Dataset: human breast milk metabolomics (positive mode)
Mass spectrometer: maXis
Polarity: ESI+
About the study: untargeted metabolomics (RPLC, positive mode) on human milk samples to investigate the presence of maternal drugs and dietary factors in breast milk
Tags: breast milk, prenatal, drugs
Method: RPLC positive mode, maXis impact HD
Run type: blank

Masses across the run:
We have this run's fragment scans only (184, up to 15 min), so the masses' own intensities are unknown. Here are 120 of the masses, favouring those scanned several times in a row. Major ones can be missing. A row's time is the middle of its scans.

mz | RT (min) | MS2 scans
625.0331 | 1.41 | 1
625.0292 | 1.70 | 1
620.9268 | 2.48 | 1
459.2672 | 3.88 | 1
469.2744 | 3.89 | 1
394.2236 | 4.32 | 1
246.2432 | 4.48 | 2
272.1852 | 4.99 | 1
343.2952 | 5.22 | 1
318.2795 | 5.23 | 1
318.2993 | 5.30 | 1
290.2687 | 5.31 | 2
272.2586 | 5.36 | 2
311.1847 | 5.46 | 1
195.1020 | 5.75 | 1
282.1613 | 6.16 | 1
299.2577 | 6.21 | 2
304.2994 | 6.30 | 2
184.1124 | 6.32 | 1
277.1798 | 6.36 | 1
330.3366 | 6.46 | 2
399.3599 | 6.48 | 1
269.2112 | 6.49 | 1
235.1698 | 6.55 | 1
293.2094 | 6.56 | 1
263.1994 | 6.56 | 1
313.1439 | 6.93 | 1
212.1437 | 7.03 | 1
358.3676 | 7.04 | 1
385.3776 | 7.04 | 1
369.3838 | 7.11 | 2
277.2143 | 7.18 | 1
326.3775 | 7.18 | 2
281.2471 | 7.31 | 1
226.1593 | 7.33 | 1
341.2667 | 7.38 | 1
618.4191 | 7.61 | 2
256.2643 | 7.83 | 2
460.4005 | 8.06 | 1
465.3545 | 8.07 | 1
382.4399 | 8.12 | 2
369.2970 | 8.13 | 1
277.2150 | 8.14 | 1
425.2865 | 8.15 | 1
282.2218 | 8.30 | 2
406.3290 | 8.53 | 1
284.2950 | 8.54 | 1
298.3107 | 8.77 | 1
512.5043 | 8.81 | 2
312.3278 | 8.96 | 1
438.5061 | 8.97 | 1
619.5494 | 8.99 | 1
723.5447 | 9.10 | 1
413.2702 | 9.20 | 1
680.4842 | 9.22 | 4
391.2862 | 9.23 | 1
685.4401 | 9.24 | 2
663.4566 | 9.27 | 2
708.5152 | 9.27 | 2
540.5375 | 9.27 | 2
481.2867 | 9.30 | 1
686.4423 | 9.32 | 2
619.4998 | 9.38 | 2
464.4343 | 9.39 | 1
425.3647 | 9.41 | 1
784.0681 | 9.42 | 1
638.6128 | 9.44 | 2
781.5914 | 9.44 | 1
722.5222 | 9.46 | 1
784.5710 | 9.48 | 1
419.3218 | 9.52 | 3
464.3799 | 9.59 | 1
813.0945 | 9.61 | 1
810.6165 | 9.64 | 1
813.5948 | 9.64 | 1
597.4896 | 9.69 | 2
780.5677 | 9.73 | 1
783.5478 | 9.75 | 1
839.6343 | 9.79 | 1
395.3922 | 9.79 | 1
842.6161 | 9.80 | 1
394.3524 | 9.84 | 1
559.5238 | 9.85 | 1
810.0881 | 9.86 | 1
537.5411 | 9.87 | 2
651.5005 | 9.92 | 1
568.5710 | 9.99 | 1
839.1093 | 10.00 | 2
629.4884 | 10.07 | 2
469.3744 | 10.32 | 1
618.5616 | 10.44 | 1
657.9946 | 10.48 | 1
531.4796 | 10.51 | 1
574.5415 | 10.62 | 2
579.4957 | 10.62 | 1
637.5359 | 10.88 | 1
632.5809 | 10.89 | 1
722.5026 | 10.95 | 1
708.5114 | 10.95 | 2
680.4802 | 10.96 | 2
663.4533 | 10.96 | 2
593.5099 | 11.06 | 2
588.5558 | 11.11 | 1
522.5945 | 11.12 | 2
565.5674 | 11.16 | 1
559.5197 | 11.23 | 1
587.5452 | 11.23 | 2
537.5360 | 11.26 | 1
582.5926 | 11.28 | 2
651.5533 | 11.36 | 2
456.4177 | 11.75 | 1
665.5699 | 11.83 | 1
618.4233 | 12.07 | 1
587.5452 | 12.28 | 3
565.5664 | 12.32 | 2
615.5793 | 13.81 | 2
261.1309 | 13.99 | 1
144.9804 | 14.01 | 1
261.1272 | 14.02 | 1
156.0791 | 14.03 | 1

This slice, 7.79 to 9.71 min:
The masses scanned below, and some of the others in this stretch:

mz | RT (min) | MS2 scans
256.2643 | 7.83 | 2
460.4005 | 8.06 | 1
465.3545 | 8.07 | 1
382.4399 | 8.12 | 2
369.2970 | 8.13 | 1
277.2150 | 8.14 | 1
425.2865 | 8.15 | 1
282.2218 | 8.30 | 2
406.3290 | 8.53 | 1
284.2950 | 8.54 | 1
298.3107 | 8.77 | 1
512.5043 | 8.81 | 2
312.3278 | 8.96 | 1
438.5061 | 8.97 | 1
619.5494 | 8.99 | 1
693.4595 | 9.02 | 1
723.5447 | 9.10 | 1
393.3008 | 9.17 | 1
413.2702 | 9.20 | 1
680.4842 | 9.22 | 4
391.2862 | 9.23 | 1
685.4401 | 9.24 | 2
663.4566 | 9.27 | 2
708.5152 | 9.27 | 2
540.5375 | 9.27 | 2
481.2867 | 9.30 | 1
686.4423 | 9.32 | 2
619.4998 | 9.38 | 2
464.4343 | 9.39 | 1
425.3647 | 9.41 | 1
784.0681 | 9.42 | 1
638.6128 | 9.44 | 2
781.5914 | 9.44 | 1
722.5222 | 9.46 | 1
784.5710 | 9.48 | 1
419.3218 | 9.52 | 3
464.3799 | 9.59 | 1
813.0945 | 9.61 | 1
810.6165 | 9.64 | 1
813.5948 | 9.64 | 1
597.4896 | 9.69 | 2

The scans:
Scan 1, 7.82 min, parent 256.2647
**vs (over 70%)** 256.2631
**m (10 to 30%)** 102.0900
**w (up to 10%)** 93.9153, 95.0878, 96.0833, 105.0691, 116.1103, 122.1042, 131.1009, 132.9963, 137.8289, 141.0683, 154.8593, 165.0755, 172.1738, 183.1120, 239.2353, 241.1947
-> Assigned product ions: 239.2353 C16H31O+, 102.0900 C5H12NO+. Tentative composition C16H34NO+.

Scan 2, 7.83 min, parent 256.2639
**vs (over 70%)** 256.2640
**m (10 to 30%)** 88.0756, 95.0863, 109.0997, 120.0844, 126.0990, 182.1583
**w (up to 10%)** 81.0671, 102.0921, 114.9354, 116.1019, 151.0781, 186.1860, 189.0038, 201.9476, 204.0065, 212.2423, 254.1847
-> Tentative composition C16H34NO+.

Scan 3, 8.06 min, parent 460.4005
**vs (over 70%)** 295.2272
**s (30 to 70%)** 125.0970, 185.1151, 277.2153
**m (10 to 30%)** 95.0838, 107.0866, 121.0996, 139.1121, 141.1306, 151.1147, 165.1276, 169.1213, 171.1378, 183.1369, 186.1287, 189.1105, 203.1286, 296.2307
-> Small ions: 107.0866 C8H11+. Ranked ion formulas (unconfirmed): C26H54NO5+ 0.33. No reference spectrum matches.

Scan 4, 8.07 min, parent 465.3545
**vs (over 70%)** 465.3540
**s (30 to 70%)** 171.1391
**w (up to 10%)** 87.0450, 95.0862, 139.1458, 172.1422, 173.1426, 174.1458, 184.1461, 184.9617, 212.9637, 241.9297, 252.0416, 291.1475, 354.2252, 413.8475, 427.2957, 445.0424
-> Small ions: 95.0862 C7H11+, 87.0450 C4H7O2+. No confident formula. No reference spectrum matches.

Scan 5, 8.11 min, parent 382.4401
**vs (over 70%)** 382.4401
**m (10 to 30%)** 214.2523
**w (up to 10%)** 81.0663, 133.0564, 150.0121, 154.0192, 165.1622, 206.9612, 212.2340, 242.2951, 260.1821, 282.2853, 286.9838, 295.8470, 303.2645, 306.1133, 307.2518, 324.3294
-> Tentatively Didodecyl-dimethylammonium, CCCCCCCCCCCC[N+](C)(C)CCCCCCCCCCCC or a related isomer (C26H56N, [M]+). (p = 0.58).
Candidates for C26H56N [M]+, with the chance of each:
41% Didodecyl-dimethylammonium, CCCCCCCCCCCC[N+](C)(C)CCCCCCCCCCCC
59% none of these

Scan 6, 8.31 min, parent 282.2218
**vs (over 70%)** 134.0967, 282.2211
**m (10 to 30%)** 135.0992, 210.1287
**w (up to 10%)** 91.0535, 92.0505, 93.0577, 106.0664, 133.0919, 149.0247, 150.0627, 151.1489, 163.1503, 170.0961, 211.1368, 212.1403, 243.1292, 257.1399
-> [M+H]+ of C20H27N; best candidate, uncertain: N-phenyl-4-(2,4,4-trimethylpentan-2-yl)aniline, CC(C)(C)CC(C)(C)c1ccc(Nc2ccccc2)cc1. (p = 0.53). Likely class: Benzene and substituted derivatives.
Candidates for C20H27N [M+H]+, with the chance of each:
53% N-phenyl-4-(2,4,4-trimethylpentan-2-yl)aniline, CC(C)(C)CC(C)(C)c1ccc(Nc2ccccc2)cc1
10% DBDPA, CC(C)(C)c1ccc(Nc2ccc(C(C)(C)C)cc2)cc1
6% 4-(2-methylheptan-2-yl)-N-phenylaniline, CCCCCC(C)(C)c1ccc(Nc2ccccc2)cc1
31% none of these

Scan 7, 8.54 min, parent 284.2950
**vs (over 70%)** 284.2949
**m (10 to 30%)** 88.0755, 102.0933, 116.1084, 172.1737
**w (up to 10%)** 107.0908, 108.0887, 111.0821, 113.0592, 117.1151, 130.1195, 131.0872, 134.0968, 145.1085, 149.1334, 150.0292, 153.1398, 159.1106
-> Tentative composition C18H38NO+.

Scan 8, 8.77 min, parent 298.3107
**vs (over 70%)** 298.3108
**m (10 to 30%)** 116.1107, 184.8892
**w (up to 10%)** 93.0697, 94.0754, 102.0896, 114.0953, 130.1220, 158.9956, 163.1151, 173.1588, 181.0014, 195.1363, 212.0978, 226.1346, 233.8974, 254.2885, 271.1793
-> Tentative composition C19H40NO+.

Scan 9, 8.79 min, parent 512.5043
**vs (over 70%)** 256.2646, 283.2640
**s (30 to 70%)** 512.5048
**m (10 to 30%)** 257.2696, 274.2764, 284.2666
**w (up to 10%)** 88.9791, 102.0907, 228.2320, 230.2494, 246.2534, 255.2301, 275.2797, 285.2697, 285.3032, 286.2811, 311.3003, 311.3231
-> Peaks explained: 283.2640 C18H35O2+, 274.2764 C16H36NO2+, 256.2646 C16H34NO+, 102.0907 C5H12NO+. Composition C32H66NO3+; not identified further. (p = 0.99)

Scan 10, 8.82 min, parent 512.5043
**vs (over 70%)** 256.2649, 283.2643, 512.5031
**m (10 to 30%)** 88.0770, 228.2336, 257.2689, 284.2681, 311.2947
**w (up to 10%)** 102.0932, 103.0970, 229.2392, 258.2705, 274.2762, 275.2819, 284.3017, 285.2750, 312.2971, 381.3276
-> Composition C32H66NO3+; not identified further. (p = 0.99)

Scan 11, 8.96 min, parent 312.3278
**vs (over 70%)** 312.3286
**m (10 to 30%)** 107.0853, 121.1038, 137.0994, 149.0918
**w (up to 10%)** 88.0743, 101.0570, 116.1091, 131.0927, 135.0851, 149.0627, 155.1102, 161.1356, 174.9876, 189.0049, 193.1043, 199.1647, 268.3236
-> Small ions: 88.0743 C4H10NO+. No confident formula. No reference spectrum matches.

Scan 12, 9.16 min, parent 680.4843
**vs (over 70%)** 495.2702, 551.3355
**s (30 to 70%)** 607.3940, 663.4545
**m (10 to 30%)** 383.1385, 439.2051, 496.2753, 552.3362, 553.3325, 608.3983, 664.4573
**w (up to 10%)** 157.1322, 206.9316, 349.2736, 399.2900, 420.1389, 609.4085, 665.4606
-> Losses from the precursor: NH3 to 663.4545. Peaks explained: 663.4545 C42H64O4P+, 607.3940 C38H56O4P+, 495.2702 C30H40O4P+. Tentative composition C42H67NO4P+. (p = 0.86) Likely class: Organic phosphoric acids and derivatives.

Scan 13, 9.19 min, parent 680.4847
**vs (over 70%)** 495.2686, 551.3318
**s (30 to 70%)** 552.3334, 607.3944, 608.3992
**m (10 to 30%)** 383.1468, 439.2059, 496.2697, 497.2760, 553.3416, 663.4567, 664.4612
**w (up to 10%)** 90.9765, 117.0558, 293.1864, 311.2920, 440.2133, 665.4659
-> Losses from the precursor: NH3 to 663.4567. Assigned product ions: 551.3318 C34H48O4P+, 495.2686 C30H40O4P+. [M+NH4]+ of C42H63O4P, probably Tris(2,4-di-tert-butylphenyl)phosphate, CC(C)(C)c1ccc(OP(=O)(Oc2ccc(C(C)(C)C)cc2C(C)(C)C)Oc2ccc(C(C)(C)C)cc2C(C)(C)C)c(C(C)(C)C)c1. (p = 0.78). Likely class: Organic phosphoric acids and derivatives.
Candidates for C42H63O4P [M+NH4]+, with the chance of each:
78% Tris(2,4-di-tert-butylphenyl)phosphate, CC(C)(C)c1ccc(OP(=O)(Oc2ccc(C(C)(C)C)cc2C(C)(C)C)Oc2ccc(C(C)(C)C)cc2C(C)(C)C)c(C(C)(C)C)c1
22% none of these

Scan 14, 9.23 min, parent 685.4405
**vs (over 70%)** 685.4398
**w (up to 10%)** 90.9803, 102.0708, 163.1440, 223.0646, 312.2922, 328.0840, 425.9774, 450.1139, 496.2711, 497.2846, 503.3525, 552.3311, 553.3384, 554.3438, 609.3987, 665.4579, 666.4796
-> Appears at about the same time as scan 13, and the two masses fit one molecule, C42H63O4P, as [M+NH4]+ there and [M+Na]+ here. That would make the ion C42H63NaO4P+.

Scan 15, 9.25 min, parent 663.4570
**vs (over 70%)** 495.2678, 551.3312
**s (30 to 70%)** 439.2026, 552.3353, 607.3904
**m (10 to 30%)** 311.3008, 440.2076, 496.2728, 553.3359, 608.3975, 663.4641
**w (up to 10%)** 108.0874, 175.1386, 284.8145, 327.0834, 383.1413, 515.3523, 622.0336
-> Appears at about the same time as scan 13, and the two masses fit one molecule, C42H63O4P, as [M+NH4]+ there and [M+H]+ here. Peaks explained: 551.3312 C34H48O4P+, 495.2678 C30H40O4P+, 439.2026 C26H32O4P+. [M+H]+ of C42H63O4P. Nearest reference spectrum Tris(2,4-di-tert-butylphenyl)phosphate, CC(C)(C)c1ccc(OP(=O)(Oc2ccc(C(C)(C)C)cc2C(C)(C)C)Oc2ccc(C(C)(C)C)cc2C(C)(C)C)c(C(C)(C)C)c1; the fit is partial, so an isomer is as likely. (Organic acids and derivatives > Organic phosphoric acids and derivatives)

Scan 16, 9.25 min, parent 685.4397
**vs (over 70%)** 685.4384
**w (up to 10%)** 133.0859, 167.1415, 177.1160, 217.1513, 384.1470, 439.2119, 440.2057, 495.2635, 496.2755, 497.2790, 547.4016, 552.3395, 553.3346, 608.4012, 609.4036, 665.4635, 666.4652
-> Appears at about the same time as scan 13, and the two masses fit one molecule, C42H63O4P, as [M+NH4]+ there and [M+Na]+ here. The ion is then C42H63NaO4P+.

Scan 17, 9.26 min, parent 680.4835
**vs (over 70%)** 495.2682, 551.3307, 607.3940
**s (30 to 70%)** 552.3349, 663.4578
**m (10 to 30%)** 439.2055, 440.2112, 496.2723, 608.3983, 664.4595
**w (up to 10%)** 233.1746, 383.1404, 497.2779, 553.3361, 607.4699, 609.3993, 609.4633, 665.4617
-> Losses from the precursor: NH3 to 663.4578. [M+NH4]+ of C42H63O4P, probably Tris(2,4-di-tert-butylphenyl)phosphate, CC(C)(C)c1ccc(OP(=O)(Oc2ccc(C(C)(C)C)cc2C(C)(C)C)Oc2ccc(C(C)(C)C)cc2C(C)(C)C)c(C(C)(C)C)c1. (p = 0.80). Likely class: Organic phosphoric acids and derivatives.
Candidates for C42H63O4P [M+NH4]+, with the chance of each:
80% Tris(2,4-di-tert-butylphenyl)phosphate, CC(C)(C)c1ccc(OP(=O)(Oc2ccc(C(C)(C)C)cc2C(C)(C)C)Oc2ccc(C(C)(C)C)cc2C(C)(C)C)c(C(C)(C)C)c1
20% none of these

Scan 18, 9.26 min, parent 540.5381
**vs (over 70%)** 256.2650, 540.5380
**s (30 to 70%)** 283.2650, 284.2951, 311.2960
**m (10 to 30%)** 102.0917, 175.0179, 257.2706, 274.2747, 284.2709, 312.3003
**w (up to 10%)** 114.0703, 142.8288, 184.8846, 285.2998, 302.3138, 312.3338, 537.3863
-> Composition C34H70NO3+; not identified further. (p = 0.99)

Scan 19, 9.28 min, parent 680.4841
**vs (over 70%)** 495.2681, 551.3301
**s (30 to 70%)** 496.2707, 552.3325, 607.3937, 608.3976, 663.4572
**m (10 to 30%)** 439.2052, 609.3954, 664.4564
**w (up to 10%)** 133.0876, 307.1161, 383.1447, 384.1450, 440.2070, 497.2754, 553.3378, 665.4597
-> Losses from the precursor: NH3 to 663.4572. Tentative composition C42H67NO4P+. (p = 0.86) Likely class: Organic phosphoric acids and derivatives.

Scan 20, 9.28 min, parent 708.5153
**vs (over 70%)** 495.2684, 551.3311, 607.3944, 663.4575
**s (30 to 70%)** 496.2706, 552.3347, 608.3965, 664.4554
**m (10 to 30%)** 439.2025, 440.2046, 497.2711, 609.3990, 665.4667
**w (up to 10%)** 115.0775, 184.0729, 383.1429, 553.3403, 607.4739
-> Losses from the precursor: C2H7N to 663.4575. Ranked ion formulas (unconfirmed): C37H75NO9P+ 0.17. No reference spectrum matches.

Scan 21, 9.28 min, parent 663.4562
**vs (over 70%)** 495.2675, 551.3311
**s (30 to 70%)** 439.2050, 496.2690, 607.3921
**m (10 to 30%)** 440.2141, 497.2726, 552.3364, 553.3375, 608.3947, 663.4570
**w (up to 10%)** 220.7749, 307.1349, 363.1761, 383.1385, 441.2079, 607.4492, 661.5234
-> Appears at about the same time as scan 13, and the two masses fit one molecule, C42H63O4P, as [M+NH4]+ there and [M+H]+ here. Level 3: C42H63O4P | [M+H]+ | Tris(2,4-di-tert-butylphenyl)phosphate or isomer | c1(C(C)(C)C)ccc(OP(=O)(Oc2ccc(C(C)(C)C)cc2C(C)(C)C)Oc2ccc(C(C)(C)C)cc2C(C)(C)C)c(C(C)(C)C)c1. Belongs to Organic acids and derivatives > Organic phosphoric acids and derivatives.

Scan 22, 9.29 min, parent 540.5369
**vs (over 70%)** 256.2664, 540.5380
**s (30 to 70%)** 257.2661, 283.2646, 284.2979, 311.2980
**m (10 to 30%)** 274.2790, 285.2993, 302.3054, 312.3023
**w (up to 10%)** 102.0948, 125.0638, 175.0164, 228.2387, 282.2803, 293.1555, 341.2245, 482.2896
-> Peaks explained: 311.2980 C20H39O2+, 283.2646 C18H35O2+, 256.2664 C16H34NO+. Composition C34H70NO3+; not identified further. (p = 0.99)

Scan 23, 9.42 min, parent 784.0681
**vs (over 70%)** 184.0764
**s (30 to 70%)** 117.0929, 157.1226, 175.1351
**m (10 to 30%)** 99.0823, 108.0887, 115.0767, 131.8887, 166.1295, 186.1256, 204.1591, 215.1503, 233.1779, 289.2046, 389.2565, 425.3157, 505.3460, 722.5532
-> Small ions: 117.0929 C6H13O2+, 99.0823 C6H11O+. No confident formula. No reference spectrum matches.

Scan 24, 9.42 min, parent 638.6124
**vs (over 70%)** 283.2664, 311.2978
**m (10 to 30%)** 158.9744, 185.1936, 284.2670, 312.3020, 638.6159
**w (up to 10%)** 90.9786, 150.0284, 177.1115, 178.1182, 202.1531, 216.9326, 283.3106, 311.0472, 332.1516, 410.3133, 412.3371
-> Ranked ion formulas (unconfirmed): C40H80NO4+ 0.43. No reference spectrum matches.

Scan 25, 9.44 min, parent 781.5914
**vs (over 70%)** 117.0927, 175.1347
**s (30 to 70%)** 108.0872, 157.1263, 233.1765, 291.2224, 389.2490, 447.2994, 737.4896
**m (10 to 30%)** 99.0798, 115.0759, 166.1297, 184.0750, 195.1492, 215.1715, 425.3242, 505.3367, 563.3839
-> Small ions: 117.0927 C6H13O2+. No confident formula. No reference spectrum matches.

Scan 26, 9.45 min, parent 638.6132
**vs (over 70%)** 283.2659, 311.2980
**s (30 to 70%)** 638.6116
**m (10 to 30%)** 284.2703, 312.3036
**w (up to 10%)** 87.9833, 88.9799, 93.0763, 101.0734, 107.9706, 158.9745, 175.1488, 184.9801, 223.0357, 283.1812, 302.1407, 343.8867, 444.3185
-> Tentative composition C40H80NO4+. (p = 0.64)

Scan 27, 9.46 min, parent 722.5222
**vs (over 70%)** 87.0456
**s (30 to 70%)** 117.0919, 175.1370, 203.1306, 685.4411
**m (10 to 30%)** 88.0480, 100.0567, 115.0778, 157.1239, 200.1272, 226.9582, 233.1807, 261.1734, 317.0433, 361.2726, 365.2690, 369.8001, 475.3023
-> Small ions: 157.1239 C9H17O2+, 87.0456 C4H7O2+. No confident formula. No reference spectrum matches.

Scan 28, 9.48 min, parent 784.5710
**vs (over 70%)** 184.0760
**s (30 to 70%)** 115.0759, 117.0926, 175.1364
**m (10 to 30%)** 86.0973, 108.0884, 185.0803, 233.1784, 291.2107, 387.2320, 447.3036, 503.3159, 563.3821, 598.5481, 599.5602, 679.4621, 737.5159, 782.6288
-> Small ions: 117.0926 C6H13O2+, 86.0973 C5H12N+. No confident formula. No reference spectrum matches.

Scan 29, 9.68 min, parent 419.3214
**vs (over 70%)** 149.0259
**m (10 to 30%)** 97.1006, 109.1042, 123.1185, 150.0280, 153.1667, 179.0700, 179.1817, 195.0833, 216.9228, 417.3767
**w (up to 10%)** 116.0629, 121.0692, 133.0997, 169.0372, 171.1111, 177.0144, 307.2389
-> Small ions: 123.1185 C9H15+, 97.1006 C7H13+. No confident formula. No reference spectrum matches.

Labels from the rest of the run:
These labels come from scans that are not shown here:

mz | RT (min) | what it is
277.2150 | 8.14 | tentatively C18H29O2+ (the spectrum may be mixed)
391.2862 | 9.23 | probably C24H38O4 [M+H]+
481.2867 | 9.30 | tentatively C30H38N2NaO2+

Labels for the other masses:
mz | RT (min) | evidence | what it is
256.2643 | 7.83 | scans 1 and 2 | tentatively C16H34NO+
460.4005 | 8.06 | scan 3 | no label
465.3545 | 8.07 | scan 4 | no label
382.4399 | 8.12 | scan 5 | tentatively Didodecyl-dimethylammonium or an isomer, C26H56N [M]+, usually a lab contaminant
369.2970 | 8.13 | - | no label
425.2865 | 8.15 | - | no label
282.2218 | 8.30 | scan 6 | tentatively N-phenyl-4-(2,4,4-trimethylpentan-2-yl)aniline, C20H27N [M+H]+, usually a lab contaminant
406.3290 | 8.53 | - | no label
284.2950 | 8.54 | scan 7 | tentatively C18H38NO+
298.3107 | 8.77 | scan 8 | tentatively C19H40NO+
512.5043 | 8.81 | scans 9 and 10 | C32H66NO3+
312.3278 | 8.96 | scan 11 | no label
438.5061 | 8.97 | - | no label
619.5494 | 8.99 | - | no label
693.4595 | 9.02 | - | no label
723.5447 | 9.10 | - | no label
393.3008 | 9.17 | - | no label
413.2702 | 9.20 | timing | probably [M+Na]+ of the molecule that gives 391.2862 (C24H38O4)
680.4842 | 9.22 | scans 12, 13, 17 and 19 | likely Tris(2,4-di-tert-butylphenyl)phosphate, C42H63O4P [M+NH4]+, usually a lab contaminant
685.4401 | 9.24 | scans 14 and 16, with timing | probably [M+Na]+ of the molecule that gives 680.4842 (likely Tris(2,4-di-tert-butylphenyl)phosphate), usually a lab contaminant
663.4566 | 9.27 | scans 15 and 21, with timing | probably [M+H]+ of the molecule that gives 680.4842 (likely Tris(2,4-di-tert-butylphenyl)phosphate), usually a lab contaminant
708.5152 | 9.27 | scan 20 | no label
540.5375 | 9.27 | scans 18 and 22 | C34H70NO3+
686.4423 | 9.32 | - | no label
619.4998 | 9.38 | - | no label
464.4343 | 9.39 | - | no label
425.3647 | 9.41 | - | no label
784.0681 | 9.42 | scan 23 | no label
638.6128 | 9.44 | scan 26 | tentatively C40H80NO4+
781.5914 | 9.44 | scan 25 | no label
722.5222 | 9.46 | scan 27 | no label
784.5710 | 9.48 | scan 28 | no label
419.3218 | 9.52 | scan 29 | no label
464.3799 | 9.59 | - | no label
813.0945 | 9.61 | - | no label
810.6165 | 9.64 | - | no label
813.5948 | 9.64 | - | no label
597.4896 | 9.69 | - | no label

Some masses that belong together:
- At 9.22 min, 3 masses probably come from one molecule, likely Tris(2,4-di-tert-butylphenyl)phosphate (C42H63O4P), usually a lab contaminant: 680.4842 [M+NH4]+, 663.4566 [M+H]+ and 685.4401 [M+Na]+.
- At 9.23 min, 2 masses probably come from one molecule, C24H38O4: 391.2862 [M+H]+ and 413.2702 [M+Na]+.